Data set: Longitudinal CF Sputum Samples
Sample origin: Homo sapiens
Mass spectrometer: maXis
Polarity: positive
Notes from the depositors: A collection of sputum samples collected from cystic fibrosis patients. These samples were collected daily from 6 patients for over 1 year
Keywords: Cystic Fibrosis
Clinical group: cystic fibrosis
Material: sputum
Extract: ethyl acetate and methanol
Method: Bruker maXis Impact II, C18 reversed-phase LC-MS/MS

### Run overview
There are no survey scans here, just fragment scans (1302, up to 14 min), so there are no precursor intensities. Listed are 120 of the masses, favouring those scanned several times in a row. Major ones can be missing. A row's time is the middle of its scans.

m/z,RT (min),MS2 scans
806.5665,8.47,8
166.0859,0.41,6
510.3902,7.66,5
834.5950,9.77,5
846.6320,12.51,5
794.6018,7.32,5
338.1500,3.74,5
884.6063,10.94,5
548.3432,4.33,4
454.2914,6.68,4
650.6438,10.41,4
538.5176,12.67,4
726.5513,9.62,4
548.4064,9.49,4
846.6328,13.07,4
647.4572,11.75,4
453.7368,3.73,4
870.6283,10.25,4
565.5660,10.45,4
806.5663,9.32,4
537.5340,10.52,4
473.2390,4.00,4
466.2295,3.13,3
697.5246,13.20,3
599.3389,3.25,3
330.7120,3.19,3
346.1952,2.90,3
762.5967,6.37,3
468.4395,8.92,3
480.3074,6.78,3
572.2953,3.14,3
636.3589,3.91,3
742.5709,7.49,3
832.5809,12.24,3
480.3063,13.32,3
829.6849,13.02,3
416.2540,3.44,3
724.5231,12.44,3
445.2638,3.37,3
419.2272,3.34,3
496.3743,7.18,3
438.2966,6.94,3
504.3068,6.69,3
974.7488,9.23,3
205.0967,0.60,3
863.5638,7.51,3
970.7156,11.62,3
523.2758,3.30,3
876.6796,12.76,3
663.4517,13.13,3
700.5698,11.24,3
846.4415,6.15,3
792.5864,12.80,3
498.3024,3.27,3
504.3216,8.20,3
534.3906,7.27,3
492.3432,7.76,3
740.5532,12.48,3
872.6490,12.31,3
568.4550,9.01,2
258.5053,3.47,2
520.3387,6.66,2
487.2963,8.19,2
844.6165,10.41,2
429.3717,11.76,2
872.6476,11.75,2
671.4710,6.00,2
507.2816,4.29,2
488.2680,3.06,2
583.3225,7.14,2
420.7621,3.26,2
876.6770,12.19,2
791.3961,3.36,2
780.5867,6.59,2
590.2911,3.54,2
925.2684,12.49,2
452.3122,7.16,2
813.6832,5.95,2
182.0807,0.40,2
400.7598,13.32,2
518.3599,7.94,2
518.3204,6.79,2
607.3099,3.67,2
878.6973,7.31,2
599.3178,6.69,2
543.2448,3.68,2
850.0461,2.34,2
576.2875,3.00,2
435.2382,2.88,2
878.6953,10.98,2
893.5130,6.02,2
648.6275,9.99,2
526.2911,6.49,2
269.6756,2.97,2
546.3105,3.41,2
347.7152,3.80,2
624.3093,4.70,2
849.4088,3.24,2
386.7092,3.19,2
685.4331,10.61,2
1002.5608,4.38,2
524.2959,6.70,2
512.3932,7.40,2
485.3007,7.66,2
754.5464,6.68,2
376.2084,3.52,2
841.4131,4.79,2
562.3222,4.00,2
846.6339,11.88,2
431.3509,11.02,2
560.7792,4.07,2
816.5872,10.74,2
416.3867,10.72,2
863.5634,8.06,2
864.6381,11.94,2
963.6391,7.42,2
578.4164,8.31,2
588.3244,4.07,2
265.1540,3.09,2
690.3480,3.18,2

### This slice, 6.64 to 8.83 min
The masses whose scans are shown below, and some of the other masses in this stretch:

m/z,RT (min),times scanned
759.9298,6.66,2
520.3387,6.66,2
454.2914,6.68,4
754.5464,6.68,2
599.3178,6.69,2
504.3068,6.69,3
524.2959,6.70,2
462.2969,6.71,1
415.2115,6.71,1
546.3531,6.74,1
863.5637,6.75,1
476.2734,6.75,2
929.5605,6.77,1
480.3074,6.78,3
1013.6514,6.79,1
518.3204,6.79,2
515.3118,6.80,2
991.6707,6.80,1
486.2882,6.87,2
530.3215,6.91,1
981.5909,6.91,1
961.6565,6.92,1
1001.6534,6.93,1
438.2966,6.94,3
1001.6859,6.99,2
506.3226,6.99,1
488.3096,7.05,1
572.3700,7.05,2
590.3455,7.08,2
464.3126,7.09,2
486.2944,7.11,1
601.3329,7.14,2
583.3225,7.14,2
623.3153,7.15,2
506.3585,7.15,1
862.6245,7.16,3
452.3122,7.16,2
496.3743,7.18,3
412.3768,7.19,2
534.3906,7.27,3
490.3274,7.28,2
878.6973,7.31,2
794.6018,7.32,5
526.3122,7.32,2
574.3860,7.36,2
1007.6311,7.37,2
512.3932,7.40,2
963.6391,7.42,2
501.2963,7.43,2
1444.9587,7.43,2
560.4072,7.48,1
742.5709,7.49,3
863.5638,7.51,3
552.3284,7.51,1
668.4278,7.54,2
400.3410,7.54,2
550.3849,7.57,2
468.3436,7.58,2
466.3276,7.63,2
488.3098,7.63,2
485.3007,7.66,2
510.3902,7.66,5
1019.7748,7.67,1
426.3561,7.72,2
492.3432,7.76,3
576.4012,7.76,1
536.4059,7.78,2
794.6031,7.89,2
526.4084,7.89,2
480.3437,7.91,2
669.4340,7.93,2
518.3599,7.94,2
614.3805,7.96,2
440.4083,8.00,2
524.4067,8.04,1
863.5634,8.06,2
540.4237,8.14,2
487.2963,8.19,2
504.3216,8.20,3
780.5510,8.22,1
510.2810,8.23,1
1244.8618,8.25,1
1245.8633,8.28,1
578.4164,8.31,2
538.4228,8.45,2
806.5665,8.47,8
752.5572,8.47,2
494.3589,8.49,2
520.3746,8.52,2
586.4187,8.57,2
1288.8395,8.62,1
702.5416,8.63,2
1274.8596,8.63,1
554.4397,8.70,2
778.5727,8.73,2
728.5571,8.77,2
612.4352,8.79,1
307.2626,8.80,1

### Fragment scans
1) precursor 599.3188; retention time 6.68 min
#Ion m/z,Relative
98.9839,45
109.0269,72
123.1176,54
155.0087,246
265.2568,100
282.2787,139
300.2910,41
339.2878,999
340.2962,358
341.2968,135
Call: A weak lead: LPI 18:1, C27H51O12P, [M+H]+. A better scan would help confirm this.
Peak formulas, by exact mass:
- 339.2878 C21H39O3+
- 98.9839 H4O4P+

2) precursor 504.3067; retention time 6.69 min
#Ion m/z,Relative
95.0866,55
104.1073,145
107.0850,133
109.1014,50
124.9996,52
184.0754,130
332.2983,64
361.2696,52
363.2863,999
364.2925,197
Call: The ion is C25H47NO7P+. A better scan would help confirm this.

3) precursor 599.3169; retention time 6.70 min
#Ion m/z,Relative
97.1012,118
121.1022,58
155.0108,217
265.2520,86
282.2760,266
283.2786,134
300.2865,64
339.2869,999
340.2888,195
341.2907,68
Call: Tentative composition C27H52O12P+.

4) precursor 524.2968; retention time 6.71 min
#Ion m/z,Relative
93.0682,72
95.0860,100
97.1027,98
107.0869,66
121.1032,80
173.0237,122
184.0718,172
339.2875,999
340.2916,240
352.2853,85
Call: A weak lead: LPS 18:1, C24H46NO9P, [M+H]+.
Peak formulas, by exact mass:
- 339.2875 C21H39O3+
- 95.0860 C7H11+

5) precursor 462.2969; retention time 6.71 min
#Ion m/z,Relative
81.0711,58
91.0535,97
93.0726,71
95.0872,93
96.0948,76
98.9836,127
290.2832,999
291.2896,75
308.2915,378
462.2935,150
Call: The ion is C23H45NO6P+. Likely class: Glycerophospholipids. A better scan would help confirm this.
Peak formulas, by exact mass:
- 462.2935 C23H45NO6P+ (precursor)
- 290.2832 C20H36N+
- 98.9836 H4O4P+
- 91.0535 C7H7+

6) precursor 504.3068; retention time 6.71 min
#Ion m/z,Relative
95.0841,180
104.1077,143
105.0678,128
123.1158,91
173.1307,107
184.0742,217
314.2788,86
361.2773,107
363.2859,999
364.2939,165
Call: The ion is C25H47NO7P+.

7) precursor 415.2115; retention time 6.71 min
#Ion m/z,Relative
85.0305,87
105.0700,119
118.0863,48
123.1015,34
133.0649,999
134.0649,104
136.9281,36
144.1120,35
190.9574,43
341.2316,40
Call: Tentative composition C24H31O6+. A better scan would help confirm this.
Peak formulas, by exact mass:
- 133.0649 C9H9O+
- 105.0700 C8H9+
Chance of each structure for C24H30O6 [M+H]+:
- Dimethyldibenzylidene sorbitol, Cc1ccc(C2OC3COC(c4ccc(C)c(C)c4)OC3C(C(O)CO)O2)cc1C (0.11)
- CCc1ccc(C2OC3COC(c4ccc(CC)cc4)OC3C(C(O)CO)O2)cc1 (0.05)
- none of these (0.84)

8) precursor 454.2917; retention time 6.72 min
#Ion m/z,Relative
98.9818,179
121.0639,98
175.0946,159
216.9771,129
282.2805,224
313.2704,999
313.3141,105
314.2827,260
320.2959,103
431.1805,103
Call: The ion is C21H45NO7P+.

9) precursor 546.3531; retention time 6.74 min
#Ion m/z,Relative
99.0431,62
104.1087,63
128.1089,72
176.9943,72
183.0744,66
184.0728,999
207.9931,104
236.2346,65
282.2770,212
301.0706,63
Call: C28H53NO7P+; most likely C28H52NO7P as [M+H]+. No structure assigned. Likely class: Glycerophospholipids.
Peak formulas, by exact mass:
- 176.9943 C5H6O5P+
- 99.0431 C5H7O2+

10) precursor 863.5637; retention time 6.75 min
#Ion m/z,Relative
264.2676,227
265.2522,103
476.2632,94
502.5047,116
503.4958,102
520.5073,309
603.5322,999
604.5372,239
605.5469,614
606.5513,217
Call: C45H84O13P+; most likely C45H83O13P as [M+H]+. No structure assigned. Likely class: Glycerophospholipids.
Peak formulas, by exact mass:
- 605.5469 C39H73O4+
- 603.5322 C39H71O4+
- 265.2522 C18H33O+

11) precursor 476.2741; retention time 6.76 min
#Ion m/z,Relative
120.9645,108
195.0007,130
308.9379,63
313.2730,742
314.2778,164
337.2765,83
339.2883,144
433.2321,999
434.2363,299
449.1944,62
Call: A weak lead: LPE 16:0, C21H44NO7P, [M+Na]+.
Peak formulas, by exact mass:
- 433.2321 C19H39NaO7P+ loss of C2H5N
- 313.2730 C19H37O3+

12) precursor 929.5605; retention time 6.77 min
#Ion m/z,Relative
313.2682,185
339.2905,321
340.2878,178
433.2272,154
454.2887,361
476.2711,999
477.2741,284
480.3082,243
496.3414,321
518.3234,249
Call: Comes out with scan 11, and together they fit one molecule, C21H44NO7P, as [M+Na]+ there and [2M+Na]+ here. A weak lead: LPE 16:0, C21H44NO7P, [2M+Na]+. Another ion of the same compound would help confirm this.
Peak formulas, by exact mass:
- 518.3234 C26H49NO7P+

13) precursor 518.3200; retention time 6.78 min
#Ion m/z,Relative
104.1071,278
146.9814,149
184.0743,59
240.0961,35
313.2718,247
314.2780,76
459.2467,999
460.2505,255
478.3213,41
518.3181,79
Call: Lipid LPC 16:0 (C24H50NO7P, [M+Na]+); chains and positions are not fixed.
Peak formulas, by exact mass:
- 518.3181 C24H50NNaO7P+ (precursor)
- 459.2467 C21H41NaO7P+ loss of C3H9N
- 313.2718 C19H37O3+
- 146.9814 C2H5NaO4P+
- 104.1071 C5H14NO+

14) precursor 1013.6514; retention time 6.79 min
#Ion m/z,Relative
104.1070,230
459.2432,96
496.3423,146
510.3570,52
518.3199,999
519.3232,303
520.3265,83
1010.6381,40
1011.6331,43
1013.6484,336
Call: Comes out with scan 13, and the two masses fit one molecule, C24H50NO7P, as [M+Na]+ there and [2M+Na]+ here. That would make the ion C48H100N2NaO14P2+.
Peak formulas, by exact mass:
- 1013.6484 C48H100N2NaO14P2+ (precursor)
- 518.3199 C24H50NNaO7P+
- 104.1070 C5H14NO+

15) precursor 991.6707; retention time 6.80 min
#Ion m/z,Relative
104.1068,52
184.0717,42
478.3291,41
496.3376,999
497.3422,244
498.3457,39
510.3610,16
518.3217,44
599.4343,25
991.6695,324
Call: Comes out with scan 13, and the two masses fit one molecule, C24H50NO7P, as [M+Na]+ there and [2M+H]+ here. The ion is then C48H101N2O14P2+.
Peak formulas, by exact mass:
- 991.6695 C48H101N2O14P2+ (precursor)
- 518.3217 C26H49NO7P+
- 496.3376 C24H51NO7P+
- 104.1068 C5H14NO+

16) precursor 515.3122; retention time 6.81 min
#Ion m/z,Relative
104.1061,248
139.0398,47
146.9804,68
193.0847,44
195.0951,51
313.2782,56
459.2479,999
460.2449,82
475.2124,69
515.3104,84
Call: Tentative composition C32H44NaO4+.
Peak formulas, by exact mass:
- 515.3104 C32H44NaO4+ (precursor)
- 459.2479 C28H36NaO4+ loss of C4H8
- 193.0847 C11H13O3+

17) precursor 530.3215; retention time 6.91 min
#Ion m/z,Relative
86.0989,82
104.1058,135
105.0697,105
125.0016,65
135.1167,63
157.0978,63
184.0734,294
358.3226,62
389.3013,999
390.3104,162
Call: The ion is C27H49NO7P+.

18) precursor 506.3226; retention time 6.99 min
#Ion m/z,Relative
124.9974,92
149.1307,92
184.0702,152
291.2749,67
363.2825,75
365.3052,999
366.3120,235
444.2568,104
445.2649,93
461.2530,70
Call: The ion is C25H49NO7P+.
Peak formulas, by exact mass:
- 366.3120 C19H45NO3P+
- 365.3052 C23H41O3+

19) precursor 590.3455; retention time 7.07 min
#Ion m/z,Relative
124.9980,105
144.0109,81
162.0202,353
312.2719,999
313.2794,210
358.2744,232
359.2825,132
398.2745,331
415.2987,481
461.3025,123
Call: C28H52N3O8S+; most likely C28H51N3O8S as [M+H]+. No structure assigned.
Peak formulas, by exact mass:
- 461.3025 C23H45N2O5S+
- 415.2987 C22H43N2O3S+
- 398.2745 C18H40NO8+
- 358.2744 C23H36NO2+
- 312.2719 C19H38NS+
- 144.0109 C5H6NO2S+
- 124.9980 C4HN2O3+

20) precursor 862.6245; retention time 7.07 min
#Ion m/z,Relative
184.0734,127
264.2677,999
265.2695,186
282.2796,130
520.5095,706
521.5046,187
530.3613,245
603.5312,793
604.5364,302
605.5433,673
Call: C46H88NO13+; most likely C46H87NO13 as [M+H]+. No structure assigned.

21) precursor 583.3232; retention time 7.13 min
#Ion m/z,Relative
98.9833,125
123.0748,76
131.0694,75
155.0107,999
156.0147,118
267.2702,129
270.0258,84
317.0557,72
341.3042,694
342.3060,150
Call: Tentative composition C27H52O11P+. A better scan would help confirm this.
Peak formulas, by exact mass:
- 341.3042 C21H41O3+
- 155.0107 C3H8O5P+
- 131.0694 C6H11O3+
- 98.9833 H4O4P+

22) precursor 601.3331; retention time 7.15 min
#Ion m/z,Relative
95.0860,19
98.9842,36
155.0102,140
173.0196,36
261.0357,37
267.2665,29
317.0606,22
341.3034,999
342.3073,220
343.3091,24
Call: A weak lead: LPI 18:0, C27H53O12P, [M+H]+.
Peak formulas, by exact mass:
- 341.3034 C21H41O3+
- 155.0102 C3H8O5P+

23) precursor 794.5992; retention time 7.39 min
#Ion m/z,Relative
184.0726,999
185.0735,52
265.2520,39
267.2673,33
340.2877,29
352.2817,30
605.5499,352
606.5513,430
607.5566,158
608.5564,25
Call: Tentative composition C44H86NNaO7P+. Another ion of the same compound would help confirm this.
Peak formulas, by exact mass:
- 605.5499 C39H73O4+

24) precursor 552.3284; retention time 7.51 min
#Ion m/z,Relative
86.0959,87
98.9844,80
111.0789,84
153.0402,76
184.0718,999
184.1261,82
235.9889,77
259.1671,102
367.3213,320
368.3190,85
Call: Tentative composition C26H51NO9P+.
Peak formulas, by exact mass:
- 98.9844 H4O4P+
- 86.0959 C5H12N+

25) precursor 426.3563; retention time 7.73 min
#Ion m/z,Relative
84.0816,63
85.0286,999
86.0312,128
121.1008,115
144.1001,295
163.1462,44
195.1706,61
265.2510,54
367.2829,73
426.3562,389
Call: [M+H]+ of CAR 18:1, C25H47NO4 (rule-based lipid annotation). The chain is known only by its carbons and double bonds.
Peak formulas, by exact mass:
- 426.3562 C25H48NO4+ (precursor)
- 367.2829 C22H39O4+ loss of C3H9N
- 265.2510 C18H33O+
- 121.1008 C9H13+
- 85.0286 C4H5O2+

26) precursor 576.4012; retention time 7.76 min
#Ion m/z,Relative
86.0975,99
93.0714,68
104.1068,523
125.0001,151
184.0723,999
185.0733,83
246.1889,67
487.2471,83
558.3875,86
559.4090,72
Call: [M+H]+ of LPC 22:2, C30H58NO7P (rule-based lipid annotation). The chain is known only by its carbons and double bonds.
Peak formulas, by exact mass:
- 125.0001 C2H6O4P+
- 104.1068 C5H14NO+

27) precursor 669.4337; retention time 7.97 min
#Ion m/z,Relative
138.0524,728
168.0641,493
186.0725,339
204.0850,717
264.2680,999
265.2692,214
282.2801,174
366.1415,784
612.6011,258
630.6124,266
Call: No annotation.

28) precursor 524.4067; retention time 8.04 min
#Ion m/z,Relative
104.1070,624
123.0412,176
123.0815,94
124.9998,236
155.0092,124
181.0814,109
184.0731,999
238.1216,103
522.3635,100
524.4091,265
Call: C27H59NO6P+; most likely C27H58NO6P as [M+H]+. No structure assigned. Likely class: Glycerophospholipids.
Peak formulas, by exact mass:
- 524.4091 C27H59NO6P+ (precursor)
- 155.0092 C3H8O5P+
- 124.9998 C2H6O4P+
- 104.1070 C5H14NO+
Chance of each structure for C27H58NO6P [M+H]+:
- Edelfosine, CCCCCCCCCCCCCCCCCCOCC(COP(=O)([O-])OCC[N+](C)(C)C)OC (0.46)
- none of these (0.54)

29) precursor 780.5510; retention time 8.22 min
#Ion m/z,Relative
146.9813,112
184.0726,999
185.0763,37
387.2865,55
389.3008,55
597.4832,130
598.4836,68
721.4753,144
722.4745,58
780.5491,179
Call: Tentative composition C42H80NNaO8P+. Likely class: Glycerophospholipids.
Peak formulas, by exact mass:
- 780.5491 C42H80NNaO8P+ (precursor)
- 721.4753 C39H71NaO8P+ loss of C3H9N
- 389.3008 C23H42NaO3+
- 387.2865 C23H40NaO3+
- 146.9813 C2H5NaO4P+

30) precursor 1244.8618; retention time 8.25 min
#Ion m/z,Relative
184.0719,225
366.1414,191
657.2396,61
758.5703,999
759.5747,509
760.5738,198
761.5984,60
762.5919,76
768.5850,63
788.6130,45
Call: Tentative composition C64H128NO17P2+. Likely class: Glycerophospholipids.
Peak formulas, by exact mass:
- 788.6130 C44H87NO8P+
- 762.5919 C42H86NO6P2+

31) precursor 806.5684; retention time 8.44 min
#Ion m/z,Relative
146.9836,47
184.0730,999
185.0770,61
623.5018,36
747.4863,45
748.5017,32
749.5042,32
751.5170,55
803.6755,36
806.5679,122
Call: C46H81NO8P+; most likely C46H80NO8P as [M+H]+. No structure assigned. Likely class: Glycerophospholipids.
Peak formulas, by exact mass:
- 806.5679 C46H81NO8P+ (precursor)
- 146.9836 C4H4O4P+

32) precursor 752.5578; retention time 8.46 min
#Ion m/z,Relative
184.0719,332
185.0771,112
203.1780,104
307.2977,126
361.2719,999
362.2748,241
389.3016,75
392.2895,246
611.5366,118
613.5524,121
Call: The ion is C43H79NO7P+. Likely class: Glycerophospholipids.
Peak formulas, by exact mass:
- 613.5524 C41H73O3+
- 611.5366 C41H71O3+
- 392.2895 C24H40O4+•
- 361.2719 C23H37O3+
- 307.2977 C21H39O+
- 203.1780 C15H23+

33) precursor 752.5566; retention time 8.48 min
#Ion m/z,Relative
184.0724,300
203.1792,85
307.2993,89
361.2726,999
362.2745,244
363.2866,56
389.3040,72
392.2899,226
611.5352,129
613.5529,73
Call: The ion is C43H79NO7P+. Likely class: Glycerophospholipids.
Peak formulas, by exact mass:
- 613.5529 C41H73O3+
- 392.2899 C20H43NO4P+
- 389.3040 C25H41O3+
- 361.2726 C23H37O3+
- 307.2993 C21H39O+
- 203.1792 C15H23+

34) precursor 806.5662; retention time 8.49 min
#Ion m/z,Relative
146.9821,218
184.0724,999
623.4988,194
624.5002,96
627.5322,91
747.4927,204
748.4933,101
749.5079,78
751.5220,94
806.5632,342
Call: C46H81NO8P+; most likely C46H80NO8P as [M+H]+. No structure assigned. Likely class: Glycerophospholipids.
Peak formulas, by exact mass:
- 806.5632 C46H81NO8P+ (precursor)
- 751.5220 C43H76O8P+ loss of C3H5N
- 749.5079 C43H74O8P+ loss of C3H7N
- 747.4927 C43H72O8P+ loss of C3H9N
- 627.5322 C41H71O4+
- 623.4988 C34H72O7P+

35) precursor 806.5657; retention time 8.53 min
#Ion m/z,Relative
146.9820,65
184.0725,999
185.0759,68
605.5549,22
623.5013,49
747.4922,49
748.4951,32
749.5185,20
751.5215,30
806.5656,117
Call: C46H81NO8P+; most likely C46H80NO8P as [M+H]+. No structure assigned. Likely class: Glycerophospholipids.
Peak formulas, by exact mass:
- 806.5656 C46H81NO8P+ (precursor)
- 747.4922 C43H72O8P+ loss of C3H9N

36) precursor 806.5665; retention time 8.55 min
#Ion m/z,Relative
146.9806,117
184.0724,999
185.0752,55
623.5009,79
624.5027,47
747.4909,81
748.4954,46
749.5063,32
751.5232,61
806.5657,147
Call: C46H81NO8P+; most likely C46H80NO8P as [M+H]+. No structure assigned. Likely class: Glycerophospholipids.
Peak formulas, by exact mass:
- 806.5657 C46H81NO8P+ (precursor)
- 751.5232 C43H76O8P+ loss of C3H5N
- 747.4909 C43H72O8P+ loss of C3H9N

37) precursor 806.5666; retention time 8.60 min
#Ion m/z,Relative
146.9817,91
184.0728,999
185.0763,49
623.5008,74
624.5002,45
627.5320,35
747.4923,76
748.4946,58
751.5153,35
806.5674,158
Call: C46H81NO8P+; most likely C46H80NO8P as [M+H]+. No structure assigned. Likely class: Glycerophospholipids.
Peak formulas, by exact mass:
- 806.5674 C46H81NO8P+ (precursor)
- 747.4923 C43H72O8P+ loss of C3H9N

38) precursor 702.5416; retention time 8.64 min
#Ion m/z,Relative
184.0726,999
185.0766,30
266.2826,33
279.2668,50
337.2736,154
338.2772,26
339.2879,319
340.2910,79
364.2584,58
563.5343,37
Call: The ion is C39H77NO7P+. Likely class: Glycerophospholipids.
Peak formulas, by exact mass:
- 339.2879 C21H39O3+
- 337.2736 C21H37O3+
- 279.2668 C19H35O+

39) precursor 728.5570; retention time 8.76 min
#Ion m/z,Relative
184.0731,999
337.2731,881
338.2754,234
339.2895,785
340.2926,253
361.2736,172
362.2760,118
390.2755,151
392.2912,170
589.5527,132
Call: The ion is C41H79NO7P+. Likely class: Glycerophospholipids.
Peak formulas, by exact mass:
- 589.5527 C39H73O3+
- 392.2912 C20H43NO4P+
- 390.2755 C20H41NO4P+
- 361.2736 C23H37O3+
- 339.2895 C21H39O3+
- 337.2731 C21H37O3+

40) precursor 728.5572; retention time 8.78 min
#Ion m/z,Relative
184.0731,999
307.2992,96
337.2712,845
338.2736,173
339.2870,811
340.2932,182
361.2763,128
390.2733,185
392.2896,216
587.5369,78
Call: The ion is C41H79NO7P+.
Peak formulas, by exact mass:
- 587.5369 C39H71O3+
- 392.2896 C24H40O4+•
- 361.2763 C26H35N+•
- 339.2870 C21H39O3+
- 307.2992 C21H39O+

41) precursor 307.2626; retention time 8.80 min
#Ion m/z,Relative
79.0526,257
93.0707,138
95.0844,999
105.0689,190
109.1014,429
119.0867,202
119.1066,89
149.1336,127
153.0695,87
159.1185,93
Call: The ion is C20H35O2+.
Peak formulas, by exact mass:
- 119.1066 C6H15O2+
- 109.1014 C8H13+
- 105.0689 C8H9+
- 95.0844 C7H11+
Chance of each structure for C20H34O2 [M+H]+:
- mestanolone m, CC12CCC(O)CC1CCC1C2CCC2(C)C1CCC2(C)O (0.11)
- none of these (0.89)

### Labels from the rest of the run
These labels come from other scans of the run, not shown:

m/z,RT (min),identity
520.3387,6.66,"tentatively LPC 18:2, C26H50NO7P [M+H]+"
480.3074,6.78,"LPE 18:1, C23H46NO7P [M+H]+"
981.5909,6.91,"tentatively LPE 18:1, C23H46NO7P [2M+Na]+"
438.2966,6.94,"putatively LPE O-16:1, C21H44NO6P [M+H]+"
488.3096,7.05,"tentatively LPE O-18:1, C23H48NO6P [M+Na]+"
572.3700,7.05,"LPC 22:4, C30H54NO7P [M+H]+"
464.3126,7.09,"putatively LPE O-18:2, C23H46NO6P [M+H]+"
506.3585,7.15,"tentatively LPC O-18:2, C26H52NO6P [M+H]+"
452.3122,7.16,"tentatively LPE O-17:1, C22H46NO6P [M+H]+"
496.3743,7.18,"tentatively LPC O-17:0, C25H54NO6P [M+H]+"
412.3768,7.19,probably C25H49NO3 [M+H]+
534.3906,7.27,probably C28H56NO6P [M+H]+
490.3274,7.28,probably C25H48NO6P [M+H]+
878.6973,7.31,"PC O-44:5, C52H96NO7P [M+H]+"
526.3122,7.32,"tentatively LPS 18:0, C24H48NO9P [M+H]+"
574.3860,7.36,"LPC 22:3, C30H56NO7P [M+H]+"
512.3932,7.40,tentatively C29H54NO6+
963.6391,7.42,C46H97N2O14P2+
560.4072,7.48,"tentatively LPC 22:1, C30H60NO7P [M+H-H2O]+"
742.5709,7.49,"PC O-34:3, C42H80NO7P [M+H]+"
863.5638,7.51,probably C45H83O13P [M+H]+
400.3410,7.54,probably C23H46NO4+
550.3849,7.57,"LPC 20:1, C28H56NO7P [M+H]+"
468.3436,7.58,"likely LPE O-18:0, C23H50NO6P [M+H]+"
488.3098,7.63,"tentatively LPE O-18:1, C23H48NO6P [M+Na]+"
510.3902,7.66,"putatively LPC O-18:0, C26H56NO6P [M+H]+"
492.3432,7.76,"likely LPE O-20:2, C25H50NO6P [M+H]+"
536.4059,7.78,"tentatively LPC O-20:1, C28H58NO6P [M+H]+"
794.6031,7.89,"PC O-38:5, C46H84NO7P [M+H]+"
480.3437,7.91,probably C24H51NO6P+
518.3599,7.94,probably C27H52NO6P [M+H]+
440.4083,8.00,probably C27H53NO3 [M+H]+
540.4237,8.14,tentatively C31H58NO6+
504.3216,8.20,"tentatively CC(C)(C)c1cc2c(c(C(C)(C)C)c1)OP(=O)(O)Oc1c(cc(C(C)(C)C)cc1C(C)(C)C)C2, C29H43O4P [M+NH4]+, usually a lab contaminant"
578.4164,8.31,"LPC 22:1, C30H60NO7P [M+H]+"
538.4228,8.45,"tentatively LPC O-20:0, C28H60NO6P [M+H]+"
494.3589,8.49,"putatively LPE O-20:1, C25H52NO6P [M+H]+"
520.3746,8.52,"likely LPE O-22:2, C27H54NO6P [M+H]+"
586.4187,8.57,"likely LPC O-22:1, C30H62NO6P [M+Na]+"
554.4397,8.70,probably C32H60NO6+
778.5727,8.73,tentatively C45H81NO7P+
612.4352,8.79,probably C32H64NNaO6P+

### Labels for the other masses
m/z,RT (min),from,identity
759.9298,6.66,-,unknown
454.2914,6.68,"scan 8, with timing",probably [M+H]+ of the molecule that gives 476.2734 (tentatively LPE 16:0)
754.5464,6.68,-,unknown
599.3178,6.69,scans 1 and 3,"tentatively LPI 18:1, C27H51O12P [M+H]+"
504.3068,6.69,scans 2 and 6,probably C25H47NO7P+
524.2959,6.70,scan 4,"tentatively LPS 18:1, C24H46NO9P [M+H]+"
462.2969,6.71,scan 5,probably C23H45NO6P+
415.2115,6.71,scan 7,tentatively C24H31O6+
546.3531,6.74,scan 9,probably C28H52NO7P [M+H]+
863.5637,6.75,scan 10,probably C45H83O13P [M+H]+
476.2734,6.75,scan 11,"tentatively LPE 16:0, C21H44NO7P [M+Na]+"
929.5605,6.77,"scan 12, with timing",probably [2M+Na]+ of the molecule that gives 476.2734 (tentatively LPE 16:0)
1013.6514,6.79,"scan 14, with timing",probably [2M+Na]+ of the molecule that gives 518.3204 (LPC 16:0)
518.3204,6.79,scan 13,"LPC 16:0, C24H50NO7P [M+Na]+"
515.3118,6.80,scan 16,tentatively C32H44NaO4+
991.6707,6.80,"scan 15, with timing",probably [2M+H]+ of the molecule that gives 518.3204 (LPC 16:0)
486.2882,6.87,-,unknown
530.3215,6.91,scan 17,probably C27H49NO7P+
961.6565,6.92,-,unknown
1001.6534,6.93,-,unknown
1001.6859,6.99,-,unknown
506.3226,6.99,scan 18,C25H49NO7P+
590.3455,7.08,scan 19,probably C28H51N3O8S [M+H]+
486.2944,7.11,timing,probably [M+Na]+ of the molecule that gives 464.3126 (putatively LPE O-18:2)
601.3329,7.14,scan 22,"tentatively LPI 18:0, C27H53O12P [M+H]+"
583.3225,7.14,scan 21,tentatively C27H52O11P+
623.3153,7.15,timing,probably [M+Na]+ of the molecule that gives 601.3329 (tentatively LPI 18:0)
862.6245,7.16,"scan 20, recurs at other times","probably C46H87NO13 [M+H]+ (perhaps background, or a peak's tail)"
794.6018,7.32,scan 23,tentatively C44H86NNaO7P+
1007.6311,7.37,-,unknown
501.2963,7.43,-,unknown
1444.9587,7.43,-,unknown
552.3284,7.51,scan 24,tentatively C26H51NO9P+
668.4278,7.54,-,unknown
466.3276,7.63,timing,probably [M+H]+ of the molecule that gives 488.3098 (tentatively LPE O-18:1)
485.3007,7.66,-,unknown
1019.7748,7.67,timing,probably [2M+H]+ of the molecule that gives 510.3902 (putatively LPC O-18:0)
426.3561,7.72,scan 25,"CAR 18:1, C25H47NO4 [M+H]+"
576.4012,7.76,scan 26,"LPC 22:2, C30H58NO7P [M+H]+"
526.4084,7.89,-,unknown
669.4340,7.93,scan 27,unknown
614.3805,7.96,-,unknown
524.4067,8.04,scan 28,probably C27H58NO6P [M+H]+
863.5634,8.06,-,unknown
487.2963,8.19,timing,"probably [M+H]+ of the molecule that gives 504.3216 (C29H43O4P), usually a lab contaminant"
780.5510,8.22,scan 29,tentatively C42H80NNaO8P+
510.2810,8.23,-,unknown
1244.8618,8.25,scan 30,tentatively C64H128NO17P2+
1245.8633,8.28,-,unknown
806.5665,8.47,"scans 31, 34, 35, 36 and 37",probably C46H80NO8P [M+H]+
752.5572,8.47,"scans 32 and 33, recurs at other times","C43H79NO7P+ (perhaps background, or a peak's tail)"
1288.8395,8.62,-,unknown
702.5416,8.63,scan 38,C39H77NO7P+
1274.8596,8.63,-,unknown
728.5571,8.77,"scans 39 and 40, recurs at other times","C41H79NO7P+ (perhaps background, or a peak's tail)"
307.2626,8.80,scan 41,C20H35O2+

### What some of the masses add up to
- At 6.75 min, 3 masses probably come from one molecule, tentatively LPE 16:0 (C21H44NO7P): 476.2734 [M+Na]+, 454.2914 [M+H]+ and 929.5605 [2M+Na]+.
- At 6.79 min, 3 masses probably come from one molecule, LPC 16:0 (C24H50NO7P): 518.3204 [M+Na]+, 991.6707 [2M+H]+ and 1013.6514 [2M+Na]+.
- At 7.09 min, 2 masses probably come from one molecule, putatively LPE O-18:2 (C23H46NO6P): 464.3126 [M+H]+ and 486.2944 [M+Na]+.
- At 7.14 min, 2 masses probably come from one molecule, tentatively LPI 18:0 (C27H53O12P): 601.3329 [M+H]+ and 623.3153 [M+Na]+.
- At 7.63 min, 2 masses probably come from one molecule, tentatively LPE O-18:1 (C23H48NO6P): 488.3098 [M+Na]+ and 466.3276 [M+H]+.
- At 7.66 min, 2 masses probably come from one molecule, putatively LPC O-18:0 (C26H56NO6P): 510.3902 [M+H]+ and 1019.7748 [2M+H]+.
- At 8.20 min, 2 masses probably come from one molecule, tentatively CC(C)(C)c1cc2c(c(C(C)(C)C)c1)OP(=O)(O)Oc1c(cc(C(C)(C)C)cc1C(C)(C)C)C2 (C29H43O4P), usually a lab contaminant: 504.3216 [M+NH4]+ and 487.2963 [M+H]+.